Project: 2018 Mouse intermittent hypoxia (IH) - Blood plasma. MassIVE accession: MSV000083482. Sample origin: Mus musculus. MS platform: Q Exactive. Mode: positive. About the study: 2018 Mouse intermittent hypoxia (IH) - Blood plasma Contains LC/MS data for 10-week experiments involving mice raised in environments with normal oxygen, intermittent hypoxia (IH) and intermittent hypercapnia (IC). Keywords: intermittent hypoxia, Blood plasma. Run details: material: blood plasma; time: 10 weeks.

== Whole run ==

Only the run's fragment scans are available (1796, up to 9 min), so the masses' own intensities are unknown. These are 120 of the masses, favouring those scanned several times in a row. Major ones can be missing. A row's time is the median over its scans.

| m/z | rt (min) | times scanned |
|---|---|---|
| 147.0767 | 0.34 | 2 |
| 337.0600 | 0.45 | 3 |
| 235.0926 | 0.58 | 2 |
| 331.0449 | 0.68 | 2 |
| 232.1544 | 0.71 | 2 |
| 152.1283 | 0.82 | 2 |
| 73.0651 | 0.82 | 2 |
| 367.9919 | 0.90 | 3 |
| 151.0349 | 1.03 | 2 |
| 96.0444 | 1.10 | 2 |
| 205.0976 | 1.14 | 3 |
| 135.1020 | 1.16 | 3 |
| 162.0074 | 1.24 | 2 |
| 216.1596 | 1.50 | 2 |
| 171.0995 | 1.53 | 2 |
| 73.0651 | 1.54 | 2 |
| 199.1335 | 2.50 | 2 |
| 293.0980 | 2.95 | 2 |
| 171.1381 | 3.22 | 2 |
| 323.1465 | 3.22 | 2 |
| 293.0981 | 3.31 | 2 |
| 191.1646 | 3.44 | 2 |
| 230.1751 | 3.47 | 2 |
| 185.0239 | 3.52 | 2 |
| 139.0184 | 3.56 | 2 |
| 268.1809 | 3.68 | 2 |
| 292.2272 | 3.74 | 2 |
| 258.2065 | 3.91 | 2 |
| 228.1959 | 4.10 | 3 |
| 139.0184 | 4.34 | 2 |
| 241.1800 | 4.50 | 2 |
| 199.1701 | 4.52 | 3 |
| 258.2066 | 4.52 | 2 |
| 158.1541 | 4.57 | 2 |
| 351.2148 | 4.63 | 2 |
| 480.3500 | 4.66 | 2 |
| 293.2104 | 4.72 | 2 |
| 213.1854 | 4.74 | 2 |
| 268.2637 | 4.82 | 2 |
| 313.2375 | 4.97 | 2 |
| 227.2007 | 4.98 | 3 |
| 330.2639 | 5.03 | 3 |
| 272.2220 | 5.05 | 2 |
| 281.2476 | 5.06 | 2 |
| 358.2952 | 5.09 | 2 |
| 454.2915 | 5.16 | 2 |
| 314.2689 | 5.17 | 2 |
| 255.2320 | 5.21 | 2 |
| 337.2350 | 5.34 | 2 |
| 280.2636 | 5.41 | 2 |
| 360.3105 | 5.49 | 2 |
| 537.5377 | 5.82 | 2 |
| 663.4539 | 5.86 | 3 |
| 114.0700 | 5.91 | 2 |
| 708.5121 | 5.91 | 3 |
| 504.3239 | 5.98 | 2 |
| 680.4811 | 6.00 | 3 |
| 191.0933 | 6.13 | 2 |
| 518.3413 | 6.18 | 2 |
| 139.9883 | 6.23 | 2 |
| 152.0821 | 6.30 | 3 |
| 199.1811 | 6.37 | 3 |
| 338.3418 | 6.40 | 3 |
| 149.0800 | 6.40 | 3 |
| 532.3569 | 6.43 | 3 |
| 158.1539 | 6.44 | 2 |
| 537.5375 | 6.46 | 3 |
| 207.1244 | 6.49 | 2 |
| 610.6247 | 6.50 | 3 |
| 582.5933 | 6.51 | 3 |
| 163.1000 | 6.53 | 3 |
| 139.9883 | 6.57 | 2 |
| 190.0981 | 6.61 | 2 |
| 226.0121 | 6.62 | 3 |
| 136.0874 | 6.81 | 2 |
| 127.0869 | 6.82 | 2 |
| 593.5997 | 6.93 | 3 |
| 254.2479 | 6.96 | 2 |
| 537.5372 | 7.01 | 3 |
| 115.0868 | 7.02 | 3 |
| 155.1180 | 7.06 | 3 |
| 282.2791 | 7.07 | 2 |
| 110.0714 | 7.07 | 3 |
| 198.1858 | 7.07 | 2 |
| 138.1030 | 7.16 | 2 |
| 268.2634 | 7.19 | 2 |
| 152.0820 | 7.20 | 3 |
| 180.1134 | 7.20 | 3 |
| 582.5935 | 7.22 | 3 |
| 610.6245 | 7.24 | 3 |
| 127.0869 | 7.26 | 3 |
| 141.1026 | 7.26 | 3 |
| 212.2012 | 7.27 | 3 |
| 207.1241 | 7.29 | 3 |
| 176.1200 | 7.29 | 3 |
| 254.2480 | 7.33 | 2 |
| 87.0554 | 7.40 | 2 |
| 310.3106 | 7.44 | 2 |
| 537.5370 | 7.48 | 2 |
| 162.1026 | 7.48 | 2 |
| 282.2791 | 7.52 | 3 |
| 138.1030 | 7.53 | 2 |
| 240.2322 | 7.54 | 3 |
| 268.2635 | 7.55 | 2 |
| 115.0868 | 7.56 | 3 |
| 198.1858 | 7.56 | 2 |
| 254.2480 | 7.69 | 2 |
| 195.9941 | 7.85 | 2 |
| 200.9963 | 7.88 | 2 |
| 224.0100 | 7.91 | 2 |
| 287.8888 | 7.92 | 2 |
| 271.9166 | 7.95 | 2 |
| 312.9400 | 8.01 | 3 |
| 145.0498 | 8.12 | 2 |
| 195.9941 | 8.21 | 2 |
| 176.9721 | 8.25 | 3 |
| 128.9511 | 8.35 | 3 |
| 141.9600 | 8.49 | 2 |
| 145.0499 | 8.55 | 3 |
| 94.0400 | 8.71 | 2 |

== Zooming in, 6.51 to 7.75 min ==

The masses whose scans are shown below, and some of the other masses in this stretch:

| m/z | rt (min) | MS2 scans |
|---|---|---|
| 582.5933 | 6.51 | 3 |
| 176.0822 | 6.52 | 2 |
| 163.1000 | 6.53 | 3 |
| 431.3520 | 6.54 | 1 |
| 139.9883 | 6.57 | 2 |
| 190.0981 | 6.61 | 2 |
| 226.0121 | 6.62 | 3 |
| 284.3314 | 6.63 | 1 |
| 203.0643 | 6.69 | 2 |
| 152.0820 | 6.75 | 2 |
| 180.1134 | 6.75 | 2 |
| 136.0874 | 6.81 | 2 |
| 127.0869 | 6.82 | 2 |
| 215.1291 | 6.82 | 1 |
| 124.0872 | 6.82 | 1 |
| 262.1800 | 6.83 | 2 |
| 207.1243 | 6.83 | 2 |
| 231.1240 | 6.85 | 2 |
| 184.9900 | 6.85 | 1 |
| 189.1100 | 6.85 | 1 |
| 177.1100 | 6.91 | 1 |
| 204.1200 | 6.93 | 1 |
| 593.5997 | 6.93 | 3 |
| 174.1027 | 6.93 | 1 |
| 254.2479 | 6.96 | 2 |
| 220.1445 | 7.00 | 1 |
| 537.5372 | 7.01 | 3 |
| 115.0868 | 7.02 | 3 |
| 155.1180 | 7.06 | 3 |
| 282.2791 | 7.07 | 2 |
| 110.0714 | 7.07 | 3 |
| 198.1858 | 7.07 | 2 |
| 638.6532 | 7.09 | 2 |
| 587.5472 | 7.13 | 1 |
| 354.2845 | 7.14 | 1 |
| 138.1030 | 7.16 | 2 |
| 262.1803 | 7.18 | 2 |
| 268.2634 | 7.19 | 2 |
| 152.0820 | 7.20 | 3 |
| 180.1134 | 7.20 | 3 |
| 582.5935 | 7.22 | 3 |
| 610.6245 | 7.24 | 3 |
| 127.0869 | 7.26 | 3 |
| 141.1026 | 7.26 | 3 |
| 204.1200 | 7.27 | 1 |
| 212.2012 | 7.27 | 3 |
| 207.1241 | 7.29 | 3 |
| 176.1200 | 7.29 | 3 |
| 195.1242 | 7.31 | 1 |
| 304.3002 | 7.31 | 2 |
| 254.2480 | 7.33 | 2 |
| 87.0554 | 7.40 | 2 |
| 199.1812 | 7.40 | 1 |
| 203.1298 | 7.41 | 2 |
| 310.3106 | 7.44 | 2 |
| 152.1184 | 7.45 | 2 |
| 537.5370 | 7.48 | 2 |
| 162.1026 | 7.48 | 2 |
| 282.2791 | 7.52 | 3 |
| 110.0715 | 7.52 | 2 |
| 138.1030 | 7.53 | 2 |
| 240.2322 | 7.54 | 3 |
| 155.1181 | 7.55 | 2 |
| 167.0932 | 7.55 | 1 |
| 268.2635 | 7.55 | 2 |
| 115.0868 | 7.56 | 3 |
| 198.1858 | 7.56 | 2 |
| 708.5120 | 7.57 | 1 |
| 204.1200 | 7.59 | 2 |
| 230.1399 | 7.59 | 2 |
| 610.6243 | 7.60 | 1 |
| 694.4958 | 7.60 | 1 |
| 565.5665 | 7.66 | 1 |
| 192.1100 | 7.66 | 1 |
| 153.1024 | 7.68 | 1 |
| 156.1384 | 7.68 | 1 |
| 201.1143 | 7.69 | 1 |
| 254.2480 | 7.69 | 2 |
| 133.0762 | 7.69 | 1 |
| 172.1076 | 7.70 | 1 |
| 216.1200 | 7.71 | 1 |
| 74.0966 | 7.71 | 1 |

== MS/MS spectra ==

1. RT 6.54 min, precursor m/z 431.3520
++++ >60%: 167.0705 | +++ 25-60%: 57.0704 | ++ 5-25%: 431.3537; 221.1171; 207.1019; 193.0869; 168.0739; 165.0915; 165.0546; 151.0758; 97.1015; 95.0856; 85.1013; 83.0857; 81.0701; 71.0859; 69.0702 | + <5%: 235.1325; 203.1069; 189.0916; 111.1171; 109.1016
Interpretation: Assigned ions: 167.0705 C9H11O3+, 57.0704 C4H9+. Ion formula C28H47O3+; adduct and structure open. (p = 0.99)

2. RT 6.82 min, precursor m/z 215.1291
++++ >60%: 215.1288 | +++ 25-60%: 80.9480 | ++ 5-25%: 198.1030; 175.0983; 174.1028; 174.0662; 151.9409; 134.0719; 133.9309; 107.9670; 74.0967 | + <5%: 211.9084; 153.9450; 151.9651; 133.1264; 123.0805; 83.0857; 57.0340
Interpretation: Neutral losses: NH3 to 198.1030. Ion formula C12H15N4+; adduct and structure open. A better scan would help confirm this.

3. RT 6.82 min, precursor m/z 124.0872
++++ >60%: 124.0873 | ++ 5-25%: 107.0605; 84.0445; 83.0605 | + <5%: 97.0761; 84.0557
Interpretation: Neutral losses: NH3 to 107.0605, HCN to 97.0761. Ion formula C6H10N3+; adduct and structure open. (p = 0.92)

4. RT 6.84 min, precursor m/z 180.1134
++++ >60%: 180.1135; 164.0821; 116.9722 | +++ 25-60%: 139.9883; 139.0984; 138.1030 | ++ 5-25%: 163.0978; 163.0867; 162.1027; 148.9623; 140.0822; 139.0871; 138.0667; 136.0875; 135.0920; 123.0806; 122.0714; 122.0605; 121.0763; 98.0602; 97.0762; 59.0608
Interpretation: Neutral losses: NH3 to 163.0867, H2O to 162.1027, C2H2O to 138.1030. Best ion formula, uncertain: C9H14N3O+. A better scan would help confirm this. (p = 0.73)

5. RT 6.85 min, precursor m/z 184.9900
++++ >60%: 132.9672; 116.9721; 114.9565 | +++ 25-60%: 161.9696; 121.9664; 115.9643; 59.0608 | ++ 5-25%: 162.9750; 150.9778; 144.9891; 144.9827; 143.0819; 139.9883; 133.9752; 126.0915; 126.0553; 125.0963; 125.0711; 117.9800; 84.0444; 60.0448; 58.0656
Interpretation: Likely inorganic or metal-containing ion. A better scan would help confirm this. (p = 0.78)

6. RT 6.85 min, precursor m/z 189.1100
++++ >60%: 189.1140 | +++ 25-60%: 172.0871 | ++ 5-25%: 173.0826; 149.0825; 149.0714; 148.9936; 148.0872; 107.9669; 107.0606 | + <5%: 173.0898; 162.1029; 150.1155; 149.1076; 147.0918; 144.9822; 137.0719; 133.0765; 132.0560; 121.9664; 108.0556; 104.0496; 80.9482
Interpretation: Small ions: 108.0556 C5H6N3+, 107.0606 C6H7N2+. No confident formula. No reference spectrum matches.

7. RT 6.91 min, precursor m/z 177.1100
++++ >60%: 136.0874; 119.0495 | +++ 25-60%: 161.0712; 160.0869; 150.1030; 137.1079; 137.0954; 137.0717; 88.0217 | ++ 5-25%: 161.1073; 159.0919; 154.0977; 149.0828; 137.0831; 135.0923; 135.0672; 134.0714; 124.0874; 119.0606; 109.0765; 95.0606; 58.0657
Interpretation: Small ions: 124.0874 C6H10N3+, 109.0765 C6H9N2+, 95.0606 C5H7N2+, 58.0657 C3H8N+. No confident formula. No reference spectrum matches.

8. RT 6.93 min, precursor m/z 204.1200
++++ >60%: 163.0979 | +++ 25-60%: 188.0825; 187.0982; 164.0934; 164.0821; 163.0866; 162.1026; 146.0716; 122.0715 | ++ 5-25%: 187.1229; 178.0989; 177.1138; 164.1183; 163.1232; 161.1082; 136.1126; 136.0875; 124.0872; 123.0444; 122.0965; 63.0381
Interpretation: No confident formula. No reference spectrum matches.

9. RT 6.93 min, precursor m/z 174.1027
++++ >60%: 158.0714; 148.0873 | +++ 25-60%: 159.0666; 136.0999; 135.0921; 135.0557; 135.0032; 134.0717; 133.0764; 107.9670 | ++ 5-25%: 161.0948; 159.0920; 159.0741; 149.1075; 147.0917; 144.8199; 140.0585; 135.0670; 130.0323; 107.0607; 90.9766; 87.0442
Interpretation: Best ion formula, uncertain: C10H12N3+. A better scan would help confirm this. (p = 0.86)

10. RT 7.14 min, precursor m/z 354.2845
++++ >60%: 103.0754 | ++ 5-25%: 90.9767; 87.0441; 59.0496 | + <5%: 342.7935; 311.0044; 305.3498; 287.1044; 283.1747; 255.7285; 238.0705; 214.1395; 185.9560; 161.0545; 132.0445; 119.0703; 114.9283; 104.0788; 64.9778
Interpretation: Small ions: 103.0754 C5H11O2+, 87.0441 C4H7O2+, 59.0496 C3H7O+. No confident formula. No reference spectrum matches.

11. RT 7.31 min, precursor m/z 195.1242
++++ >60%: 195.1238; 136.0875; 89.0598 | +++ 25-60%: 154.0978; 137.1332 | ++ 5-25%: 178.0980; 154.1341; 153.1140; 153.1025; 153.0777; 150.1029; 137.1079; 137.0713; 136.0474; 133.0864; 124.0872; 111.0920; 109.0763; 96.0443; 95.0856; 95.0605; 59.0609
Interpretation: Ion formula C9H15N4O+; adduct and structure open. This ion alone may not settle the call. (p = 0.96)

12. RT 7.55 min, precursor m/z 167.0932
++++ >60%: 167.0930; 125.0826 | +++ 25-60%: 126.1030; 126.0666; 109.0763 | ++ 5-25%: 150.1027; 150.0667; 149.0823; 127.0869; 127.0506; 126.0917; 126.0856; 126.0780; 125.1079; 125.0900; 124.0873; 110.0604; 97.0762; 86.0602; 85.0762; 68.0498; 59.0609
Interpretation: Neutral losses: NH3 to 150.0667, C2H2O to 125.0826, HNCO to 124.0873. Small ions: 126.0666 C5H8N3O+, 125.0826 C5H9N4+, 124.0873 C6H10N3+, 109.0763 C6H9N2+, 59.0609 C2H7N2+. No confident formula. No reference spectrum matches.

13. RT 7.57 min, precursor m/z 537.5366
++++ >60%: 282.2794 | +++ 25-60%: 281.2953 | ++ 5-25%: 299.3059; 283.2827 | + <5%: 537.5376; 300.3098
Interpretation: Tentatively N-[2-(hexadecanoylamino)ethyl]hexadecanamide, CCCCCCCCCCCCCCCC(=O)NCCNC(=O)CCCCCCCCCCCCCCC or a related isomer (C34H68N2O2, [M+H]+). (p = 0.68) Class: Fatty Acyls.

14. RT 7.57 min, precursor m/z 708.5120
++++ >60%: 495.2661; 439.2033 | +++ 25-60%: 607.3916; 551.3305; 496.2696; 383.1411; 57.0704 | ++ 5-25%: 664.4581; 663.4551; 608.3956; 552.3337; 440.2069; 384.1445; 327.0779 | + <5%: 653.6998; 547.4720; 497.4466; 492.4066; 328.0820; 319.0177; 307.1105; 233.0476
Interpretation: Neutral losses: C2H7N to 663.4551. Small ions: 57.0704 C4H9+. No confident formula. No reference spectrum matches.

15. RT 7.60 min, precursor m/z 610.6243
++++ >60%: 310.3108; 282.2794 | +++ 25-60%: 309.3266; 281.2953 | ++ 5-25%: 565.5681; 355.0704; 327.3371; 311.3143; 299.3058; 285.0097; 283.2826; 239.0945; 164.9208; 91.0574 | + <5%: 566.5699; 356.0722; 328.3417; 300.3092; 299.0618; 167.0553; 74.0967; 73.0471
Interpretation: Neutral losses: C2H7N to 565.5681. Best ion formula, uncertain: C38H80N3O2+. This ion alone may not settle the call. (p = 0.73)

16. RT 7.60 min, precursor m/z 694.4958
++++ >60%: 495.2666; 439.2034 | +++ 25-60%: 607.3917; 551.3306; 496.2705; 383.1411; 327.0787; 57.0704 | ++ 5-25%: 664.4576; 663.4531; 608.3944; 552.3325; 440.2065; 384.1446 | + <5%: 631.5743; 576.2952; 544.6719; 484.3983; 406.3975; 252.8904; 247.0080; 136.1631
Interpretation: Neutral losses: CH5N to 663.4531. Small ions: 57.0704 C4H9+. Ranked ion formulas (unconfirmed): C43H69NO4P+, score 0.15. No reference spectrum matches.

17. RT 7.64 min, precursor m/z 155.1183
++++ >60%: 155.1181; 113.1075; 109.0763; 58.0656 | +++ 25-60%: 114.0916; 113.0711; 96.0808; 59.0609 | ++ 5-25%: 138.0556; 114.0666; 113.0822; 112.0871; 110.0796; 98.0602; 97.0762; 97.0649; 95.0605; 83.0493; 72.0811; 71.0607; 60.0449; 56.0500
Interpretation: Neutral losses: C2H2O to 113.1075, C3H6 to 113.0711, C2H6O to 109.0763. Assigned ions: 113.1075 C6H13N2+, 109.0763 C6H9N2+, 59.0609 C2H7N2+, 58.0656 C3H8N+. C8H15N2O+; most likely C8H14N2O as [M+H]+. No structure assigned. (p = 0.76)

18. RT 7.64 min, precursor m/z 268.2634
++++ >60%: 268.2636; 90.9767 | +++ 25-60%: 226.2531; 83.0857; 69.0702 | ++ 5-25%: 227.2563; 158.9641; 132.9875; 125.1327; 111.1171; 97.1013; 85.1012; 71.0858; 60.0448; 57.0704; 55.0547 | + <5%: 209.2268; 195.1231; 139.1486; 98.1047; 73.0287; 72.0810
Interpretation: Neutral losses: C2H2O to 226.2531. Best ion formula, uncertain: C17H34NO+. (p = 0.80).
Chance of each structure for C17H33NO [M+H]+: N-[(E)-pentadec-2-enyl]acetamide, CCCCCCCCCCCCC=CCNC(C)=O, p=0.37; other, p=0.63

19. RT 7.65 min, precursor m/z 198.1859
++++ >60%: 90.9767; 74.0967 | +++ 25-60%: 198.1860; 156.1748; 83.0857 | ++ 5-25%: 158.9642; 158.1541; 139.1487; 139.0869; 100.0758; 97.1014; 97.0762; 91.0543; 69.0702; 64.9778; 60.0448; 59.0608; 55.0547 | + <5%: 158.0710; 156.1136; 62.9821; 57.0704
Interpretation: Neutral losses: C2H2O to 156.1748. Peaks explained: 158.1541 C9H20NO+, 156.1748 C10H22N+, 83.0857 C6H11+, 74.0967 C4H12N+. Best ion formula, uncertain: C12H24NO+. (p = 0.58)

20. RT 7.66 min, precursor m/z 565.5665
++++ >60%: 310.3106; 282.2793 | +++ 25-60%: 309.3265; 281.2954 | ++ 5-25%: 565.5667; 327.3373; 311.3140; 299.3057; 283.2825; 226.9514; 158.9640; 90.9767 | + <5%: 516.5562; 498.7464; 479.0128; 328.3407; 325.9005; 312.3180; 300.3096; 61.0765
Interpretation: Likely N-[2-(hexadecanoylamino)ethyl]octadecanamide, CCCCCCCCCCCCCCCCCC(=O)NCCNC(=O)CCCCCCCCCCCCCCC or a close isomer (C36H72N2O2, [M+H]+). (p = 0.73) Class: Fatty Acyls.

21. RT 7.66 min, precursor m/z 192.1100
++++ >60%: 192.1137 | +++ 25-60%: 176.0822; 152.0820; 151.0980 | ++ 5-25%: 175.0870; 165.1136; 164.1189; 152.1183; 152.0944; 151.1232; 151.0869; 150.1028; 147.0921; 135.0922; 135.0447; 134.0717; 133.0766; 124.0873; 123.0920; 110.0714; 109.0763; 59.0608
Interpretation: Small ions: 152.1183 C8H14N3+, 151.0980 C7H11N4+, 124.0873 C6H10N3+, 123.0920 C7H11N2+, 109.0763 C6H9N2+. No confident formula. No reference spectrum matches.

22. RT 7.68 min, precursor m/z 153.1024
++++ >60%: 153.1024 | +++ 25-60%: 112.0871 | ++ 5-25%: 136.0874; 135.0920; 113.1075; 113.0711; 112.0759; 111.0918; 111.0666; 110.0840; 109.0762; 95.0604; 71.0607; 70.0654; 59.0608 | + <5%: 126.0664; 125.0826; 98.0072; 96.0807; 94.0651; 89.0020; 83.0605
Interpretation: Neutral losses: H2O to 135.0920, C2H2O to 111.0918. Best ion formula, uncertain: C8H13N2O+. (p = 0.76)

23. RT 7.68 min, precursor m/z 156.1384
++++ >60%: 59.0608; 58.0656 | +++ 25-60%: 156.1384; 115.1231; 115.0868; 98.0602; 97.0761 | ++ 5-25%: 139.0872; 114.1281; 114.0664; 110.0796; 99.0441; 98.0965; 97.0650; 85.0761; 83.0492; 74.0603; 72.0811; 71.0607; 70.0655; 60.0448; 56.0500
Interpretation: Neutral losses: C2H2O to 114.1281. Assigned product ions: 98.0602 C5H8NO+, 60.0448 C2H6NO+, 58.0656 C3H8N+, 56.0500 C3H6N+. C9H18NO+; most likely C9H17NO as [M+H]+. No structure assigned. (p = 0.80).
Chance of each structure for C9H17NO [M+H]+: Triacetonamine, CC1(C)CC(=O)CC(C)(C)N1, p=0.36; 3-methyl-N-(2-methylpropyl)but-2-enamide, CC(C)=CC(=O)NCC(C)C, p=0.06; other, p=0.58

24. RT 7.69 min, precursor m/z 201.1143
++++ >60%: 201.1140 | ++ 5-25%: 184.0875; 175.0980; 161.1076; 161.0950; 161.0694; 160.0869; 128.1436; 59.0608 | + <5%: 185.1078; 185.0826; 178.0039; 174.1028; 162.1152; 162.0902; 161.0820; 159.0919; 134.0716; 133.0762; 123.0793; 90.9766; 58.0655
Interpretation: Neutral losses: NH3 to 184.0875, HCN to 174.1028. Best ion formula, uncertain: C11H13N4+. This spectrum alone may not be enough to confirm it. (p = 0.75)

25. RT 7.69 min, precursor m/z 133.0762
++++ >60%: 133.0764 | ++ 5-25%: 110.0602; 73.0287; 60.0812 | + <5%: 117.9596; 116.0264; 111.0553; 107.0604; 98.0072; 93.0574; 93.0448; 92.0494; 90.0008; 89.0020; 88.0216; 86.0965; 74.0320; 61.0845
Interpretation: Ion formula C8H9N2+; adduct and structure open. This ion alone may not settle the call.

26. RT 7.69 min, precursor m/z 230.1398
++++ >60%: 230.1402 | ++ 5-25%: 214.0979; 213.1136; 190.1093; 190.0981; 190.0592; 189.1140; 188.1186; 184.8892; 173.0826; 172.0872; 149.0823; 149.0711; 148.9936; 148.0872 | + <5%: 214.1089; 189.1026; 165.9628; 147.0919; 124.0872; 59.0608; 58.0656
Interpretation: Neutral losses: NH3 to 213.1136. Fragments: 213.1136 C12H13N4+, 190.1093 C9H12N5+, 189.1140 C10H13N4+, 172.0872 C10H10N3+, 149.0823 C7H9N4+, 148.0872 C8H10N3+. Best ion formula, uncertain: C12H16N5+. (p = 0.74)

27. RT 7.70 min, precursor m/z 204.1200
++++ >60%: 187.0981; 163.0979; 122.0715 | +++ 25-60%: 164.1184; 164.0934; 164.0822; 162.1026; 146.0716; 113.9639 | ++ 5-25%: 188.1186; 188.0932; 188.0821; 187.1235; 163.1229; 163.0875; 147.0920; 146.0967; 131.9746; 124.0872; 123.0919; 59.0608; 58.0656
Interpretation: No confident formula. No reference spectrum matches.

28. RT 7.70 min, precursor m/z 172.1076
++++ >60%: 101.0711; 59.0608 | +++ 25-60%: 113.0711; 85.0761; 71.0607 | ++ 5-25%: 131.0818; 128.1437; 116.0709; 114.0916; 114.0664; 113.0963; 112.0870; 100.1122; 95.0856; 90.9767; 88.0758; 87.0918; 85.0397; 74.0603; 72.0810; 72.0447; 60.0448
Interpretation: Peaks explained: 113.0711 C5H9N2O+, 101.0711 C4H9N2O+, 59.0608 C2H7N2+. Ion formula C7H14N3O2+; adduct and structure open. (p = 0.99)

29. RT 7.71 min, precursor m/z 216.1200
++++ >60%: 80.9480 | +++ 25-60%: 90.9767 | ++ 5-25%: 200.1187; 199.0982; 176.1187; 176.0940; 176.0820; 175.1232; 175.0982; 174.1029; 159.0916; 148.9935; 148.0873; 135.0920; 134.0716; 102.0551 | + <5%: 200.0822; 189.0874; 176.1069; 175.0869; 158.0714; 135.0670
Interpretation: No confident formula. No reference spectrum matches.

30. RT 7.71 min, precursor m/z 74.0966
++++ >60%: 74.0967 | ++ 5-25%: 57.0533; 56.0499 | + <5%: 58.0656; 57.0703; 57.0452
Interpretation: Best ion formula, uncertain: C4H12N+.

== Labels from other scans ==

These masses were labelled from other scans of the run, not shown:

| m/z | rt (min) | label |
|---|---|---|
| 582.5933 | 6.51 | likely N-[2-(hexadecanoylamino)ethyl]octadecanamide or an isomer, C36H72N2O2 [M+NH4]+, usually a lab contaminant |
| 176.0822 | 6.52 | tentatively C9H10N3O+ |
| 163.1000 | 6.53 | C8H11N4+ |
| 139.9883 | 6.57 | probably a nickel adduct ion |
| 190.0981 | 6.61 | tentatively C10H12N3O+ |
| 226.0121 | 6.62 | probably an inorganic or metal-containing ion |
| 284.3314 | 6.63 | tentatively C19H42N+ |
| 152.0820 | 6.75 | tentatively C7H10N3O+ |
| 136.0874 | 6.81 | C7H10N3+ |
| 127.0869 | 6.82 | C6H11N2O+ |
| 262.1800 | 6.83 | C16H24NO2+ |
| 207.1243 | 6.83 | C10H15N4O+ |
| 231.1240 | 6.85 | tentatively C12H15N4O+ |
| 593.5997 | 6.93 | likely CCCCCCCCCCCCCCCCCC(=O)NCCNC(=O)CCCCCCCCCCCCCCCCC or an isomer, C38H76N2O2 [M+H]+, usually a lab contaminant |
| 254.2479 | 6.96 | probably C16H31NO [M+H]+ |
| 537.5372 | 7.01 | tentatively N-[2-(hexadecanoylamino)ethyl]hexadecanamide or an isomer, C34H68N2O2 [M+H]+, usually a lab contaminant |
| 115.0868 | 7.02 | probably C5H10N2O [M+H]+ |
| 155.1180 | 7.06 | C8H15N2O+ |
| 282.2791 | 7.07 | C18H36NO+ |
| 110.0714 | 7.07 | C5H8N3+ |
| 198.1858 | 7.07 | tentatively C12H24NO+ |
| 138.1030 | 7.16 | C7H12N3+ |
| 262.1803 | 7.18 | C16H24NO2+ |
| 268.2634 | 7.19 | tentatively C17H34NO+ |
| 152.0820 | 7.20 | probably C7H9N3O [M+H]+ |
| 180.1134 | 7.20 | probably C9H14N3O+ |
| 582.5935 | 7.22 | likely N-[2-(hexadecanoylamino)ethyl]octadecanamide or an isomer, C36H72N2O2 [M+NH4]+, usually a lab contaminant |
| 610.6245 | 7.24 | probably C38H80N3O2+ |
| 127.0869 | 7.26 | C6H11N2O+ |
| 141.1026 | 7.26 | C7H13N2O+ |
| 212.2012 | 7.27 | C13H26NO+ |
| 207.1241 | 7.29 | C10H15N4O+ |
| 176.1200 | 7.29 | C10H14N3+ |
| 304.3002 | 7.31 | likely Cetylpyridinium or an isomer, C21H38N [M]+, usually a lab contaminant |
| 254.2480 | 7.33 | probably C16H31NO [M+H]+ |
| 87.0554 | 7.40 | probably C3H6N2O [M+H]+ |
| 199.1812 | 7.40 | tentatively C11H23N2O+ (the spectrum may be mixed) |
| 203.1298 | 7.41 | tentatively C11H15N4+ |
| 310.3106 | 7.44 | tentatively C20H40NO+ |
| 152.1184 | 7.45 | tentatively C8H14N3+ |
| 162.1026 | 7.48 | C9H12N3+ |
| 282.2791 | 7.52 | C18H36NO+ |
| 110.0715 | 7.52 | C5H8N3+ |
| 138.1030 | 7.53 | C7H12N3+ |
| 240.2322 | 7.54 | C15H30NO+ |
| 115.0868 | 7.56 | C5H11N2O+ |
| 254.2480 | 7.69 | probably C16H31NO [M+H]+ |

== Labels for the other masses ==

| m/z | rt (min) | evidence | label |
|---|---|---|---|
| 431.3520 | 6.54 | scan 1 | C28H47O3+ |
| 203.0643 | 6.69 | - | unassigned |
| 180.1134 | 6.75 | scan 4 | tentatively C9H14N3O+ |
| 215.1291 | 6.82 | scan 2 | probably C12H15N4+ |
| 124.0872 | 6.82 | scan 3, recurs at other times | C6H10N3+ (perhaps background, or a peak's tail) |
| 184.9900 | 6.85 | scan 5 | probably an inorganic or metal-containing ion |
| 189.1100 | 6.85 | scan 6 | unassigned |
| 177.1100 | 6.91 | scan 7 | unassigned |
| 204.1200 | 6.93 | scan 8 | unassigned |
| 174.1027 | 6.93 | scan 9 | tentatively C10H12N3+ |
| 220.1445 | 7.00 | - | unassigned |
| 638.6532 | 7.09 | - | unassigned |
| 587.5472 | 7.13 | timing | probably [M+Na]+ of the molecule that gives 582.5935 (likely N-[2-(hexadecanoylamino)ethyl]octadecanamide or an isomer), usually a lab contaminant |
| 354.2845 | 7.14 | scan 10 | unassigned |
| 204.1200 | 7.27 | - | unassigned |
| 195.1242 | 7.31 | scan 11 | probably C9H15N4O+ |
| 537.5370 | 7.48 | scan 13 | tentatively N-[2-(hexadecanoylamino)ethyl]hexadecanamide or an isomer, C34H68N2O2 [M+H]+, usually a lab contaminant |
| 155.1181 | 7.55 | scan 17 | probably C8H14N2O [M+H]+ |
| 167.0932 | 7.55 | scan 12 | unassigned |
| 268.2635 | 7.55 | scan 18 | tentatively C17H34NO+ |
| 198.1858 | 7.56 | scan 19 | tentatively C12H24NO+ |
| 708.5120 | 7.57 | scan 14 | unassigned |
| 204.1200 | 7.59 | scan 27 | unassigned |
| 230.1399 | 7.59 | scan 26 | tentatively C12H16N5+ |
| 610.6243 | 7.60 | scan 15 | tentatively C38H80N3O2+ |
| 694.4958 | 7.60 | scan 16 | unassigned |
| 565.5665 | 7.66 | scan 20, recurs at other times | likely N-[2-(hexadecanoylamino)ethyl]octadecanamide or an isomer, C36H72N2O2 [M+H]+, usually a lab contaminant (perhaps background, or a peak's tail) |
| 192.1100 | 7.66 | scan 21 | unassigned |
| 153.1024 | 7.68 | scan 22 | tentatively C8H13N2O+ |
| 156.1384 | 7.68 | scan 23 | probably C9H17NO [M+H]+ |
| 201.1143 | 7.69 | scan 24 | tentatively C11H13N4+ |
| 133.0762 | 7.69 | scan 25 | probably C8H9N2+ |
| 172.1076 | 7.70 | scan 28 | C7H14N3O2+ |
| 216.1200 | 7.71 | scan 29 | unassigned |
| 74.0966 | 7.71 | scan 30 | tentatively C4H12N+ |

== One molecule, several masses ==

- At 7.22 min, 2 masses probably come from one molecule, likely N-[2-(hexadecanoylamino)ethyl]octadecanamide or an isomer (C36H72N2O2), usually a lab contaminant: 582.5935 [M+NH4]+ and 587.5472 [M+Na]+.